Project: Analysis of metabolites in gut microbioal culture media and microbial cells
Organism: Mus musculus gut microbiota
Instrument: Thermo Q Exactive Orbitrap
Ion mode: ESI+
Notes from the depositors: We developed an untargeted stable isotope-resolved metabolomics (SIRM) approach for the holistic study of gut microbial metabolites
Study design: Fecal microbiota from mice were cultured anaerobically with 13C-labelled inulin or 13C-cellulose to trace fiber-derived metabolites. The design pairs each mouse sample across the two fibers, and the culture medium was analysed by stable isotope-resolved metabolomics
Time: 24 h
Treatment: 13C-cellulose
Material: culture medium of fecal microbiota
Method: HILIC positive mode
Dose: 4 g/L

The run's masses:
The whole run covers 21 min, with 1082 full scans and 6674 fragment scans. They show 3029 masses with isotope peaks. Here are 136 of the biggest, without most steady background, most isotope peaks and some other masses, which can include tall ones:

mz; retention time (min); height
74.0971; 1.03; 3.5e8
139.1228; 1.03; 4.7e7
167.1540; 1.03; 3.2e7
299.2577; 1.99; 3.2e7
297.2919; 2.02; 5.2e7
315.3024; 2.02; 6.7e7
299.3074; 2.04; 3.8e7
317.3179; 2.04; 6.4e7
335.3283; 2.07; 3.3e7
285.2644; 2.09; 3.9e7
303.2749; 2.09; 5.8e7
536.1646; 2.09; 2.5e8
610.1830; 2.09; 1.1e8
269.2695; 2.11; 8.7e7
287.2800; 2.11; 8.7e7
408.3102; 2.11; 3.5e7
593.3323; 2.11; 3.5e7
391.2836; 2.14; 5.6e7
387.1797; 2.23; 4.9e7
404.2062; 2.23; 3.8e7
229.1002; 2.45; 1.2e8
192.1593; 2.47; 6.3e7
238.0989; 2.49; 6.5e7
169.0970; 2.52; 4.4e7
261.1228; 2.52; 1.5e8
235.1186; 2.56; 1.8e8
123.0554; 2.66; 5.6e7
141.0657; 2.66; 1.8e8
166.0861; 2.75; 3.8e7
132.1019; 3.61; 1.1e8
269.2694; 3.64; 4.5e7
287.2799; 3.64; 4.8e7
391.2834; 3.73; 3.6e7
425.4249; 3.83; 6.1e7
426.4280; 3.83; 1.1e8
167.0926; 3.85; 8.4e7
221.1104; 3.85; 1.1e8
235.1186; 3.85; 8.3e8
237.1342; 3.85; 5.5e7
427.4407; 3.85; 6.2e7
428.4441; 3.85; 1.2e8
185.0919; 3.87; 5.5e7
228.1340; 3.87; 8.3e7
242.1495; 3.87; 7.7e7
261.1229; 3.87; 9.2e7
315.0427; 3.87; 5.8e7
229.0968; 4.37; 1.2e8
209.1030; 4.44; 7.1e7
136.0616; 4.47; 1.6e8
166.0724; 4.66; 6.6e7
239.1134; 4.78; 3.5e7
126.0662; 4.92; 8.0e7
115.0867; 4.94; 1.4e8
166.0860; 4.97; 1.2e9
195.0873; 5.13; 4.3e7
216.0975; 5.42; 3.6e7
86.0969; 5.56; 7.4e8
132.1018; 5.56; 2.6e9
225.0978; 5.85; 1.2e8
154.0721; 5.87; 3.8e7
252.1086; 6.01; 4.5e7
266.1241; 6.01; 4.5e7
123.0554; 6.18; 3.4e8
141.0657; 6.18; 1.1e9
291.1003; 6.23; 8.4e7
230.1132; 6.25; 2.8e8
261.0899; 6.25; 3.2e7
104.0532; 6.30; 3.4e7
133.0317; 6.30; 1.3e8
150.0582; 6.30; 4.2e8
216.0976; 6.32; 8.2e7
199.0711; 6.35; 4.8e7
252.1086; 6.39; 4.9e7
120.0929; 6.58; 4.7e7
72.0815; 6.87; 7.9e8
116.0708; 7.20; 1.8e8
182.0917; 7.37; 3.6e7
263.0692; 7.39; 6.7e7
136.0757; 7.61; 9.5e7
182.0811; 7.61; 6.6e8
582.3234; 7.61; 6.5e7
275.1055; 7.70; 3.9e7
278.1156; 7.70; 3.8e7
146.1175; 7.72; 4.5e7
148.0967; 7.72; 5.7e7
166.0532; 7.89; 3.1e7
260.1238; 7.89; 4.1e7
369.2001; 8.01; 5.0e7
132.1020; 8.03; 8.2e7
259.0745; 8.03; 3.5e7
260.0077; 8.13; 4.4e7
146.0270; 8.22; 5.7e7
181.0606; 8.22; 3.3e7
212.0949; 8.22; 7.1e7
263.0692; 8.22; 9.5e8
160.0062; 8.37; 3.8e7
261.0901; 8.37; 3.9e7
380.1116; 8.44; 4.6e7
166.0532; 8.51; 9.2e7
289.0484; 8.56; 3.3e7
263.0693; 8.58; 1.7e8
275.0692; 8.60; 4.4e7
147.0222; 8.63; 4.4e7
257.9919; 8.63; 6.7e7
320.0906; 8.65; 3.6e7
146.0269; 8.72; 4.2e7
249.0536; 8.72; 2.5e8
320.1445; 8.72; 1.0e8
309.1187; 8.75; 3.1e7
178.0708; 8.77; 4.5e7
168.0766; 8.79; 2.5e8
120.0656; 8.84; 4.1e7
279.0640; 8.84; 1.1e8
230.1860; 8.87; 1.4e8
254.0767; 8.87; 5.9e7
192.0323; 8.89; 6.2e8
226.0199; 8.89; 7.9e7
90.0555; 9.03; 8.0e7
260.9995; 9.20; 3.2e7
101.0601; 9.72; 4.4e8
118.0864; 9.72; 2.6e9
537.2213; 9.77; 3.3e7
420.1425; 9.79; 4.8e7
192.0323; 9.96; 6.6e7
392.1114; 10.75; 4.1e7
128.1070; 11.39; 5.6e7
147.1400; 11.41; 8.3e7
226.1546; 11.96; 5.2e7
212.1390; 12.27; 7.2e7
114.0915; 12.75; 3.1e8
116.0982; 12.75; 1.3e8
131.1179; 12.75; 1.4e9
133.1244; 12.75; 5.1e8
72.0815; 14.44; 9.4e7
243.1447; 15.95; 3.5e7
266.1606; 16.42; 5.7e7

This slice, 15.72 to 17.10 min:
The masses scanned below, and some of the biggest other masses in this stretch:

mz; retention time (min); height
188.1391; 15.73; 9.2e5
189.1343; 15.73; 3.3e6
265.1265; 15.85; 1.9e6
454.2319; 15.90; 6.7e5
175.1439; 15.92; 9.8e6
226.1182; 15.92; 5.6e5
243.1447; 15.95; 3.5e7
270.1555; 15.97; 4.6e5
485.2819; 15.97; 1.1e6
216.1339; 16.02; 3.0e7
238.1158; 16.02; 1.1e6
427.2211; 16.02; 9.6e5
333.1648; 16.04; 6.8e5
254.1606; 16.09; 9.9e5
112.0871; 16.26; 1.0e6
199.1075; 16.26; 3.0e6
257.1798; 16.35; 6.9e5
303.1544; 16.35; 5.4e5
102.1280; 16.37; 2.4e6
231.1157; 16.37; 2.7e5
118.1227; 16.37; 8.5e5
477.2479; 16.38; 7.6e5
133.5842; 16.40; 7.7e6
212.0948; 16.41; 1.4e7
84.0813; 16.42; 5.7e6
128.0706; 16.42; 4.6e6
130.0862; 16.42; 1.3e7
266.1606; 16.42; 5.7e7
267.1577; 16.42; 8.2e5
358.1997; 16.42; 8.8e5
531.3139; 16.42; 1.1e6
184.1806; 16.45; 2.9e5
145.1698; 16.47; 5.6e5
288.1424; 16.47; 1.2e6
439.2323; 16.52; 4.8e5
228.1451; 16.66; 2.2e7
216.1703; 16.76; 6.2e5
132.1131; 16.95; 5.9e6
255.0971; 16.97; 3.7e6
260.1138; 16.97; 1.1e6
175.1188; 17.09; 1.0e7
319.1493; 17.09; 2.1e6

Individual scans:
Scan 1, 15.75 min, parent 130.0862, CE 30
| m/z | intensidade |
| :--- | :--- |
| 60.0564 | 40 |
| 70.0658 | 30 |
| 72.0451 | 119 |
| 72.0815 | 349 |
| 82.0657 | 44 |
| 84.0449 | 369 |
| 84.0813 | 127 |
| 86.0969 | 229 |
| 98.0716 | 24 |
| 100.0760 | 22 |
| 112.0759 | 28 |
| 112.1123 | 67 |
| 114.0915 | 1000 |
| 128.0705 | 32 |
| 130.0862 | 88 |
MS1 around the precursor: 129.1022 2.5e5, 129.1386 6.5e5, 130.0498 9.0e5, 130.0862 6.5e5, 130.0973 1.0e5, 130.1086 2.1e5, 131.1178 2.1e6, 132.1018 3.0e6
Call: Ion C6H12NO2+, likely [M+H]+ of C6H11NO2; structure open. The spectrum may be mixed.
Annotated peaks:
  72.0451 C3H6NO+ loss of C3H6O
  72.0815 C4H10N+ loss of C2H2O2
  82.0657 C5H8N+ loss of CH4O2
  84.0449 C4H6NO+ loss of C2H6O
  84.0813 C5H10N+ loss of CH2O2
  86.0969 C5H12N+ loss of CO2
  130.0862 C6H12NO2+ (precursor)

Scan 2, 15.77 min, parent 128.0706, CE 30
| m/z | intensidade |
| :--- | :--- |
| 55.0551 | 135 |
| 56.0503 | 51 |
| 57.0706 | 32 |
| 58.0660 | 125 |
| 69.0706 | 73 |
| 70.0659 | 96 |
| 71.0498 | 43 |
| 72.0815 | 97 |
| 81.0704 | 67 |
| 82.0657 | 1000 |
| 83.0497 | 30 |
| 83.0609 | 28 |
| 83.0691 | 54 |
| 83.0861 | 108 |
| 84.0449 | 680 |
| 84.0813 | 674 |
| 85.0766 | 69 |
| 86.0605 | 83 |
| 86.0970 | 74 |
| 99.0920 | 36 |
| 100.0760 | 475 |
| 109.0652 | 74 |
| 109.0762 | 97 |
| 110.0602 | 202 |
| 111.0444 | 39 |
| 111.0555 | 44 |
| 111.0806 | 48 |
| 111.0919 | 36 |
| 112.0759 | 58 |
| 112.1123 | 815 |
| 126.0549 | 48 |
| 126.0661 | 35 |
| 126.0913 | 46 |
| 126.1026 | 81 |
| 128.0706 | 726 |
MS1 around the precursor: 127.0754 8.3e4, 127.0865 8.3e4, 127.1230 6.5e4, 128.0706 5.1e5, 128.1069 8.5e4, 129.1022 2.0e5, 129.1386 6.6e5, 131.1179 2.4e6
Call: Ion formula C6H10NO2+; adduct and structure open.
Annotated peaks:
  55.0551 C4H7+ loss of C2H3NO2
  56.0503 C3H6N+ loss of C3H4O2
  58.0660 C3H8N+ loss of C3H2O2
  69.0706 C5H9+ loss of CHNO2
  70.0659 C4H8N+ loss of C2H2O2
  71.0498 C4H7O+ loss of C2H3NO
  72.0815 C4H10N+ loss of C2O2
  82.0657 C5H8N+ loss of CH2O2
  84.0449 C4H6NO+ loss of C2H4O
  84.0813 C5H10N+ loss of CO2
  86.0605 C4H8NO+ loss of C2H2O
  100.0760 C5H10NO+ loss of CO
  110.0602 C6H8NO+ loss of H2O
  128.0706 C6H10NO2+ (precursor)

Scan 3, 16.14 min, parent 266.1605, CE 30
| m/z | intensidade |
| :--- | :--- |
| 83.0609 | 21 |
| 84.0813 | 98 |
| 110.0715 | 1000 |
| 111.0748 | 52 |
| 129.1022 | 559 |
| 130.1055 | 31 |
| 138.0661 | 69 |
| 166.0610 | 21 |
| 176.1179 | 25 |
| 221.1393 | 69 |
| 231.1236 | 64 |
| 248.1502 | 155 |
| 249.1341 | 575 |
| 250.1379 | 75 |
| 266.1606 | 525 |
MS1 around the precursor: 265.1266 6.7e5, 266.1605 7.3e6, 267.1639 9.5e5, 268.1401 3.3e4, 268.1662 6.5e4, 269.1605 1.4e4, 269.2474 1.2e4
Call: Ion C12H20N5O2+, likely [M+H]+ of C12H19N5O2; structure open. Class: Carboxylic acids and derivatives.
Annotated peaks:
  84.0813 C5H10N+ loss of C7H10N4O2
  110.0715 C5H8N3+ loss of C7H12N2O2
  129.1022 C6H13N2O+ loss of C6H7N3O
  138.0661 C6H8N3O+ loss of C6H12N2O
  231.1236 C12H15N4O+ loss of H2O + NH3
  248.1502 C12H18N5O+ loss of H2O
  249.1341 C12H17N4O2+ loss of NH3
  266.1606 C12H20N5O2+ (precursor)
Candidates for C12H19N5O2 [M+H]+, with the chance of each:
  0.15 NCCCCC1NC(=O)C(Cc2cnc[nH]2)NC1=O (in silico)
  0.85 not listed

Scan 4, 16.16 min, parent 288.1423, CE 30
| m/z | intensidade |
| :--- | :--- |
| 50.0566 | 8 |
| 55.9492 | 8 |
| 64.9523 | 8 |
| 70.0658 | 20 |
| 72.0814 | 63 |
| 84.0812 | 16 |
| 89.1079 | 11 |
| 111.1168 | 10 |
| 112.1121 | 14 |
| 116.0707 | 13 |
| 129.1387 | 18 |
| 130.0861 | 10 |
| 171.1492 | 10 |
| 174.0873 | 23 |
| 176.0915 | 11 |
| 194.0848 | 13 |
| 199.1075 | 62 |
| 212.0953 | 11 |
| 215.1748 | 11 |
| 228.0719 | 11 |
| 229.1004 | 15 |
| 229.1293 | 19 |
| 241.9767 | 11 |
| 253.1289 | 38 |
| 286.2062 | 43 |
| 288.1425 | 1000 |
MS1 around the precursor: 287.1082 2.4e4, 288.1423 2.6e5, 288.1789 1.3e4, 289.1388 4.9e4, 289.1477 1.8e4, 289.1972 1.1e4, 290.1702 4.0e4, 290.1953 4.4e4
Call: Elutes with scan 3, and together they fit one molecule, C12H19N5O2, as [M+H]+ there and [M+Na]+ here. That would make the ion C12H19N5NaO2+.
Annotated peaks:
  70.0658 C4H8N+
  72.0814 C4H10N+
  84.0812 C5H10N+
  89.1079 C4H13N2+ loss of C8H6N3NaO2
  111.1168 C8H15+ loss of C4H4N5NaO2
  112.1121 C7H14N+ loss of C5H5N4NaO2
  116.0707 C5H10NO2+ loss of C7H9N4Na
  129.1387 C7H17N2+ loss of C5H2N3NaO2
  130.0861 C6H12NO2+ loss of C6H7N4Na
  171.1492 C9H19N2O+ loss of C3N3NaO
  174.0873 C7H11N4Na+•
  176.0915 C6H11N5Na+ loss of C6H8O2
  229.1293 C10H16N5Na+•
  288.1425 C12H19N5NaO2+ (precursor)

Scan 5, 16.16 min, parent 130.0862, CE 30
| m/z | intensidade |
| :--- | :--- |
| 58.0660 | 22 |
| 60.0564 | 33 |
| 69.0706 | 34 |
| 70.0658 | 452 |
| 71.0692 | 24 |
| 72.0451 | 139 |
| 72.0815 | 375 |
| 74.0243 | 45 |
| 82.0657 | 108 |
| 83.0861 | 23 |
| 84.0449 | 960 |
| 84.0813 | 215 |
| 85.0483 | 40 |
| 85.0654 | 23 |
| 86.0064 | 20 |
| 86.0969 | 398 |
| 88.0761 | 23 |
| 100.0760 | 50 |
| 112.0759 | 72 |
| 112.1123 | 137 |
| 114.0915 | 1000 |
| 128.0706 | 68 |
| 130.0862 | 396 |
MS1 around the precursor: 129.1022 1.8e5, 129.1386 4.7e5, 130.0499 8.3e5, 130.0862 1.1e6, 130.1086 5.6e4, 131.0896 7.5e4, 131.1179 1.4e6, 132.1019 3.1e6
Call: Ion C6H12NO2+, likely [M+H]+ of C6H11NO2; structure open. The spectrum may be mixed.
Annotated peaks:
  70.0658 C4H8N+ loss of C2H4O2
  72.0451 C3H6NO+ loss of C3H6O
  72.0815 C4H10N+ loss of C2H2O2
  74.0243 C2H4NO2+ loss of C4H8
  82.0657 C5H8N+ loss of CH4O2
  84.0449 C4H6NO+ loss of C2H6O
  84.0813 C5H10N+ loss of CH2O2
  86.0969 C5H12N+ loss of CO2
  100.0760 C5H10NO+ loss of CH2O
  112.0759 C6H10NO+ loss of H2O
  130.0862 C6H12NO2+ (precursor)

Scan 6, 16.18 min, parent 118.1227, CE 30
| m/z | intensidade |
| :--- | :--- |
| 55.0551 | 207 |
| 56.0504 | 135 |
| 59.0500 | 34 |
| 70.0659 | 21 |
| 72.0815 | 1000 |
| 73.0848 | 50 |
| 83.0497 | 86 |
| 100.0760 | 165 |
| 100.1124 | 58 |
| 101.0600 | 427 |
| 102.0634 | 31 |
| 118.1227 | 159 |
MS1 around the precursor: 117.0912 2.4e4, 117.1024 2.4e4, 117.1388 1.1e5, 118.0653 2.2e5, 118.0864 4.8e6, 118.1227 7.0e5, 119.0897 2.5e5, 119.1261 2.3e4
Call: Ion C6H16NO+, likely [M+H]+ of C6H15NO; structure open. A better scan would help confirm this. The spectrum may be mixed.
Annotated peaks:
  55.0551 C4H7+
  56.0504 C3H6N+
  72.0815 C4H10N+ loss of C2H6O
  100.1124 C6H14N+ loss of H2O
  118.1227 C6H16NO+ (precursor)
Candidates for C6H15NO [M+H]+, with the chance of each:
  0.37 N,N-Diethylethanolamine, CCN(CC)CCO
  0.63 not listed

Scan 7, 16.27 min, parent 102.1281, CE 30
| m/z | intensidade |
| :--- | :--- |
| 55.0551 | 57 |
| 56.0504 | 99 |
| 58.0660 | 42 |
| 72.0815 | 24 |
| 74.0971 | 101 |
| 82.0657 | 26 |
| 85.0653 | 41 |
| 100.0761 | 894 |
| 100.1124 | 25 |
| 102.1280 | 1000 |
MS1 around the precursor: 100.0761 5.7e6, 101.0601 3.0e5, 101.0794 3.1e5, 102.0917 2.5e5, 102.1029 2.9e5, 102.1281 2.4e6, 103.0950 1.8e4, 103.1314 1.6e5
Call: Tentative composition C6H16N+.

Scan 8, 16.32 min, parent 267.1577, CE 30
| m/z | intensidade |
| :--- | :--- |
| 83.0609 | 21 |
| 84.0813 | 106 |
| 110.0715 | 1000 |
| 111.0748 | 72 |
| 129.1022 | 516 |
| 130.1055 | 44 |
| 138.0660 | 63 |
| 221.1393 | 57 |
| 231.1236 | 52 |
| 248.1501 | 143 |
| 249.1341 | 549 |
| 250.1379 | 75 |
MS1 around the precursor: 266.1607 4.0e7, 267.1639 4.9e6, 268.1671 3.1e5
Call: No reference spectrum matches. Formula: undetermined. By mass alone: 138.0660 C6H8N3O+, 84.0813 C5H10N+. The spectrum may be mixed.

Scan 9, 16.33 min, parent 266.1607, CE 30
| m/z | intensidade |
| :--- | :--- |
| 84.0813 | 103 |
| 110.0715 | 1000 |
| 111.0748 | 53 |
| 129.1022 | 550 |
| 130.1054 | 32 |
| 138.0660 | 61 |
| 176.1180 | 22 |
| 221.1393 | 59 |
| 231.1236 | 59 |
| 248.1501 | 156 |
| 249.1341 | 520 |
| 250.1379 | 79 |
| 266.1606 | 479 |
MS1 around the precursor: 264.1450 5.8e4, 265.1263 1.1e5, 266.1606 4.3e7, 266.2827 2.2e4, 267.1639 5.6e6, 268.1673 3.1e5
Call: Ion C12H20N5O2+, likely [M+H]+ of C12H19N5O2; structure open.
Annotated peaks:
  84.0813 C5H10N+ loss of C7H10N4O2
  110.0715 C5H8N3+ loss of C7H12N2O2
  129.1022 C6H13N2O+ loss of C6H7N3O
  138.0660 C6H8N3O+ loss of C6H12N2O
  231.1236 C12H15N4O+ loss of H2O + NH3
  248.1501 C12H18N5O+ loss of H2O
  249.1341 C12H17N4O2+ loss of NH3
  266.1606 C12H20N5O2+ (precursor)
Candidates for C12H19N5O2 [M+H]+, with the chance of each:
  0.15 NCCCCC1NC(=O)C(Cc2cnc[nH]2)NC1=O (in silico)
  0.85 not listed

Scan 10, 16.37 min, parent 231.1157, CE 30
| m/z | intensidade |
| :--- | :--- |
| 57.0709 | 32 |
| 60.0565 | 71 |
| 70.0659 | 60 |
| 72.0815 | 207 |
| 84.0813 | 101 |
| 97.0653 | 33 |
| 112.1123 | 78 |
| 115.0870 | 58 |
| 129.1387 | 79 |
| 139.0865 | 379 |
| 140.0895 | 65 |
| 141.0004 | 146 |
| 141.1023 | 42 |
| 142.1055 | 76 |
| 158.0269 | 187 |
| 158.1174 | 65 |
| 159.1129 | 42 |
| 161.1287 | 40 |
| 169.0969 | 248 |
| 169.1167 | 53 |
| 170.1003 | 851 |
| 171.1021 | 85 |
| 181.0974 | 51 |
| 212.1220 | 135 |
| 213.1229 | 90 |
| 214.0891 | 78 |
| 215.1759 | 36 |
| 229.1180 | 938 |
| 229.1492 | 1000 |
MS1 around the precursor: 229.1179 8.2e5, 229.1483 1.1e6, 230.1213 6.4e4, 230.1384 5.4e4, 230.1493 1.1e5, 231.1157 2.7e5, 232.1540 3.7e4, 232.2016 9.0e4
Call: Tentative composition C10H17N2O4+. What was isolated is the M+2 isotope of that ion.

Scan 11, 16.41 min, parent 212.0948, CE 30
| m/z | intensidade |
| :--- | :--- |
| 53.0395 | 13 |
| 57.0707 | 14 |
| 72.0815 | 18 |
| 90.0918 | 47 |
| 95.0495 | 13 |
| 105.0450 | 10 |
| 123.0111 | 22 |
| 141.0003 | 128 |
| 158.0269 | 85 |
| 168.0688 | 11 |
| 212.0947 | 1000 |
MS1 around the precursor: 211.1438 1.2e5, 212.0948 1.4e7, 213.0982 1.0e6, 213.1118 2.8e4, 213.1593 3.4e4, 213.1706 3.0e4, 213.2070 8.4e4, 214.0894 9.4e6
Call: Tentative composition C7H18NO4S+.

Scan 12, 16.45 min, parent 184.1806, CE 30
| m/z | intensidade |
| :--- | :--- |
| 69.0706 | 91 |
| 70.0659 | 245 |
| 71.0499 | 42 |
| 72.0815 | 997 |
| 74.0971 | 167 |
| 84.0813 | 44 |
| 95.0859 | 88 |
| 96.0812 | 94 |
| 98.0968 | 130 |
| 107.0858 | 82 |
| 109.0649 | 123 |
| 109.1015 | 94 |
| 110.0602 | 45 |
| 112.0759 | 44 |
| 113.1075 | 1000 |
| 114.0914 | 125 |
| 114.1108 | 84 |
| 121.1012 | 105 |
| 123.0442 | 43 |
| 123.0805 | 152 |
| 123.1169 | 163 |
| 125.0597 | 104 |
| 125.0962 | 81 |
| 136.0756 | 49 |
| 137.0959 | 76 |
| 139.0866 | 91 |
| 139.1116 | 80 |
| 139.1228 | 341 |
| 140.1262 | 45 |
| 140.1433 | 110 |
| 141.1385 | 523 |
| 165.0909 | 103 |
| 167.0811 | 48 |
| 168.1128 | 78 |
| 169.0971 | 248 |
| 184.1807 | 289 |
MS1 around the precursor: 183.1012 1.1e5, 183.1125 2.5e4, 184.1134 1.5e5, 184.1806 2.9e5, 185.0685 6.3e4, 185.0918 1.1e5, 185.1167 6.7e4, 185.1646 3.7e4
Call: Ion C10H22N3+, likely [M+H]+ of C10H21N3; structure open.
Annotated peaks:
  69.0706 C5H9+ loss of C5H13N3
  70.0659 C4H8N+ loss of C6H14N2
  72.0815 C4H10N+ loss of C6H12N2
  74.0971 C4H12N+ loss of C6H10N2
  84.0813 C5H10N+ loss of C5H12N2
  95.0859 C7H11+ loss of C3H11N3
  96.0812 C6H10N+ loss of C4H12N2
  98.0968 C6H12N+ loss of C4H10N2
  109.1015 C8H13+ loss of C2H9N3
  113.1075 C6H13N2+ loss of C4H9N
  123.1169 C9H15+ loss of CH7N3
  139.1228 C8H15N2+ loss of C2H7N
  140.1433 C9H18N+ loss of CH4N2
  141.1385 C8H17N2+ loss of C2H5N
  184.1807 C10H22N3+ (precursor)

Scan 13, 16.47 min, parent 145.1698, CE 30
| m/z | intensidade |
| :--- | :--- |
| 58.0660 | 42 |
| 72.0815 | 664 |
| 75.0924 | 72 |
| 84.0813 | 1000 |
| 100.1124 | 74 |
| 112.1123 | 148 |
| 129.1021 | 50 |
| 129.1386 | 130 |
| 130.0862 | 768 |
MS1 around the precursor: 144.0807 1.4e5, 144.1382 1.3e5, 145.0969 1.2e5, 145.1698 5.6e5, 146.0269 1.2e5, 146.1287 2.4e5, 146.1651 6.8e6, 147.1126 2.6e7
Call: Ion formula C8H21N2+; adduct and structure open. Some main peaks are unassigned, so the spectrum may be mixed.

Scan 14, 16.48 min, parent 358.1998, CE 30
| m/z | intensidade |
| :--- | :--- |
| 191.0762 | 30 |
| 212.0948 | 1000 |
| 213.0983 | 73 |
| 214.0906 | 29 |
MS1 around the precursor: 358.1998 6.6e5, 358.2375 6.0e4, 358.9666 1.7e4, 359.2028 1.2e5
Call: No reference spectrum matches. Formula: undetermined.

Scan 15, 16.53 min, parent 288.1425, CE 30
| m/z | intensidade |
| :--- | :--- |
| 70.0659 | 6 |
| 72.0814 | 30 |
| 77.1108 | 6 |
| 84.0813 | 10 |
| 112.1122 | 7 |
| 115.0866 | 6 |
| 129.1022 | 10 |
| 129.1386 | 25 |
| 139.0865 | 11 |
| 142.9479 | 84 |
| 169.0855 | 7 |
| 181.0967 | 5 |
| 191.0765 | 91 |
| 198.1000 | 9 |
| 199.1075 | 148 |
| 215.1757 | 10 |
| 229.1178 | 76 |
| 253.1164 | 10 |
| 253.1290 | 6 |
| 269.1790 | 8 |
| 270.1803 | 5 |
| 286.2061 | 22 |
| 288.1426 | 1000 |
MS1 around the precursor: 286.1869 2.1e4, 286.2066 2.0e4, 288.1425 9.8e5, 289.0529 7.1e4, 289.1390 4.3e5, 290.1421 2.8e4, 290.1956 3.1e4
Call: This mass peaks at the same time as that of scan 3, and together they fit one molecule, C12H19N5O2, as [M+H]+ there and [M+Na]+ here. So this ion is probably C12H19N5NaO2+.
Annotated peaks:
  70.0659 C4H8N+
  72.0814 C4H10N+
  84.0813 C5H10N+
  112.1122 C7H14N+ loss of C5H5N4NaO2
  129.1022 C6H13N2O+ loss of C6H6N3NaO
  129.1386 C7H17N2+ loss of C5H2N3NaO2
  139.0865 C7H11N2O+ loss of C5H8N3NaO
  229.1178 C11H16N3NaO+•
  288.1426 C12H19N5NaO2+ (precursor)

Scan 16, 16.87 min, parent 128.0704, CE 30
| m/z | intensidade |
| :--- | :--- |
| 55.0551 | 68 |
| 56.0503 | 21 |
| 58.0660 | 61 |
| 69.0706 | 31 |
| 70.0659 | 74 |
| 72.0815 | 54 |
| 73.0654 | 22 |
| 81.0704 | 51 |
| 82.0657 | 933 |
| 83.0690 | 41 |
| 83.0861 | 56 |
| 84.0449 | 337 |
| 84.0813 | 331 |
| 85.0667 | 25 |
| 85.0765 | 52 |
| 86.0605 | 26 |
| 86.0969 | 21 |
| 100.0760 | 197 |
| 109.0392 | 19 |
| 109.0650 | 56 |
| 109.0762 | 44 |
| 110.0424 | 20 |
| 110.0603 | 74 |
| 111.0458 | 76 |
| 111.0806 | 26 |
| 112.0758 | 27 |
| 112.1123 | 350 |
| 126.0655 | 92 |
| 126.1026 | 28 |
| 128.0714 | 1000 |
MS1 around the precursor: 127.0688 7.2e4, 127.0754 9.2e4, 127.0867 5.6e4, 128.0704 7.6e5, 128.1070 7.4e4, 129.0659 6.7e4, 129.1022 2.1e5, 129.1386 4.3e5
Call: Ion formula C6H10NO2+; adduct and structure open.
Annotated peaks:
  55.0551 C4H7+ loss of C2H3NO2
  58.0660 C3H8N+ loss of C3H2O2
  70.0659 C4H8N+ loss of C2H2O2
  72.0815 C4H10N+ loss of C2O2
  82.0657 C5H8N+ loss of CH2O2
  84.0449 C4H6NO+ loss of C2H4O
  84.0813 C5H10N+ loss of CO2
  100.0760 C5H10NO+ loss of CO
  110.0603 C6H8NO+ loss of H2O
  128.0714 C6H10NO2+ (precursor)

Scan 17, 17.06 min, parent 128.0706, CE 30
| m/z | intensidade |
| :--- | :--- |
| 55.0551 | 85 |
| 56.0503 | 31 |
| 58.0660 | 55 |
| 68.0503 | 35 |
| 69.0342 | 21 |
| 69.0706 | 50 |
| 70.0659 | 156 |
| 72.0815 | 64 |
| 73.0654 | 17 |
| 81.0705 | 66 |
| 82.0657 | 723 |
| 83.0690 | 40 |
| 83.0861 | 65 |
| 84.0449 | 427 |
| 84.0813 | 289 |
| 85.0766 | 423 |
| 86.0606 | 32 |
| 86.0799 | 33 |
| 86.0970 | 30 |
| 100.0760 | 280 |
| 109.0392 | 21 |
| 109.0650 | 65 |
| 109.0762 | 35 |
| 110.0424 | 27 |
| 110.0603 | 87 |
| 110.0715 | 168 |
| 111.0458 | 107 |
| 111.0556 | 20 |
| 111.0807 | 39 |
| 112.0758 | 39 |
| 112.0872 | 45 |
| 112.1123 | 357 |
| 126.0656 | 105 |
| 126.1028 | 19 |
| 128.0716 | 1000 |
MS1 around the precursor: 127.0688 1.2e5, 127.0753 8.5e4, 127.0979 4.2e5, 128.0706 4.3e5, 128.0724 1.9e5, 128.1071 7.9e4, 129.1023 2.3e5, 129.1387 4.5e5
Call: Ion formula C6H10NO2+; adduct and structure open.
Annotated peaks:
  55.0551 C4H7+ loss of C2H3NO2
  56.0503 C3H6N+ loss of C3H4O2
  58.0660 C3H8N+ loss of C3H2O2
  68.0503 C4H6N+ loss of C2H4O2
  69.0706 C5H9+ loss of CHNO2
  70.0659 C4H8N+ loss of C2H2O2
  72.0815 C4H10N+ loss of C2O2
  82.0657 C5H8N+ loss of CH2O2
  84.0449 C4H6NO+ loss of C2H4O
  84.0813 C5H10N+ loss of CO2
  86.0606 C4H8NO+ loss of C2H2O
  100.0760 C5H10NO+ loss of CO
  110.0603 C6H8NO+ loss of H2O
  128.0716 C6H10NO2+ (precursor)

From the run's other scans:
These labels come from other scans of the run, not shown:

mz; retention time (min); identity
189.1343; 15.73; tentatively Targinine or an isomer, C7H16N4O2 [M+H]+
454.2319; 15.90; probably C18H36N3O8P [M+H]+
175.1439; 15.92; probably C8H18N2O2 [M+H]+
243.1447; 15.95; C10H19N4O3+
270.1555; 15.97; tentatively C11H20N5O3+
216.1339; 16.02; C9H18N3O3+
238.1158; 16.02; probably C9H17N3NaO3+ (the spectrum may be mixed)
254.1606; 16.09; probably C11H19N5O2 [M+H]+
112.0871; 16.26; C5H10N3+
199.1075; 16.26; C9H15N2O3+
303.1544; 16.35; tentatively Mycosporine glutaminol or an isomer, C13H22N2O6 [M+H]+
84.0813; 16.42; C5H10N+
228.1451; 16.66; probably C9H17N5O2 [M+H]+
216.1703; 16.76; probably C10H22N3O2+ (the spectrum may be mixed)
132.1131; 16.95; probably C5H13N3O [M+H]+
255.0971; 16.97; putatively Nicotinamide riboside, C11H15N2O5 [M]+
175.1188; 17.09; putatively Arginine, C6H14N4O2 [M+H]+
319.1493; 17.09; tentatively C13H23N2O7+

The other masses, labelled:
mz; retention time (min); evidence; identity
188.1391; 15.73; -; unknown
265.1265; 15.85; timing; probably [M+Na]+ of the molecule that gives 243.1447 (C10H18N4O3)
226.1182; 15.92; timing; probably [M+H-NH3]+ of the molecule that gives 243.1447 (C10H18N4O3)
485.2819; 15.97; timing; probably [2M+H]+ of the molecule that gives 243.1447 (C10H18N4O3)
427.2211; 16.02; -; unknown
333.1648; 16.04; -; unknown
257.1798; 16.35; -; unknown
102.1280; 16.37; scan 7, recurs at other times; tentatively C6H16N+ (perhaps background, or a peak's tail)
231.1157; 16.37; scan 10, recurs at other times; perhaps an isotope peak of C10H17N2O4+ (perhaps background, or a peak's tail)
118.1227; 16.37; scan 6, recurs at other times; probably C6H15NO [M+H]+ (the spectrum may be mixed) (perhaps background, or a peak's tail)
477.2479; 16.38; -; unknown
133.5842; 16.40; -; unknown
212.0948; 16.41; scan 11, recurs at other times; tentatively C7H18NO4S+ (perhaps background, or a peak's tail)
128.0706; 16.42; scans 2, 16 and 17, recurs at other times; C6H10NO2+ (perhaps background, or a peak's tail)
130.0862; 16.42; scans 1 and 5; probably C6H11NO2 [M+H]+ (the spectrum may be mixed)
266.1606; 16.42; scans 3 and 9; probably C12H19N5O2 [M+H]+
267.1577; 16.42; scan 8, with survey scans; probably an isotope peak of 266.1606
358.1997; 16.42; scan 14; unknown
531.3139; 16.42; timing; probably [2M+H]+ of the molecule that gives 266.1606 (C12H19N5O2)
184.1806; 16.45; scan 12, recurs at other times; probably C10H21N3 [M+H]+ (perhaps background, or a peak's tail)
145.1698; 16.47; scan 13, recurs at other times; probably C8H21N2+ (the spectrum may be mixed) (perhaps background, or a peak's tail)
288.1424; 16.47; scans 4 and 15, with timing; probably [M+Na]+ of the molecule that gives 266.1606 (C12H19N5O2)
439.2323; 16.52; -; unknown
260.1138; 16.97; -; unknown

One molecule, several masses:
- At 15.95 min, 4 masses probably come from one molecule, C10H18N4O3: 243.1447 [M+H]+, 265.1265 [M+Na]+, 485.2819 [2M+H]+ and 226.1182 [M+H-NH3]+.
- At 16.42 min, 3 masses probably come from one molecule, C12H19N5O2: 266.1606 [M+H]+, 288.1424 [M+Na]+ and 531.3139 [2M+H]+.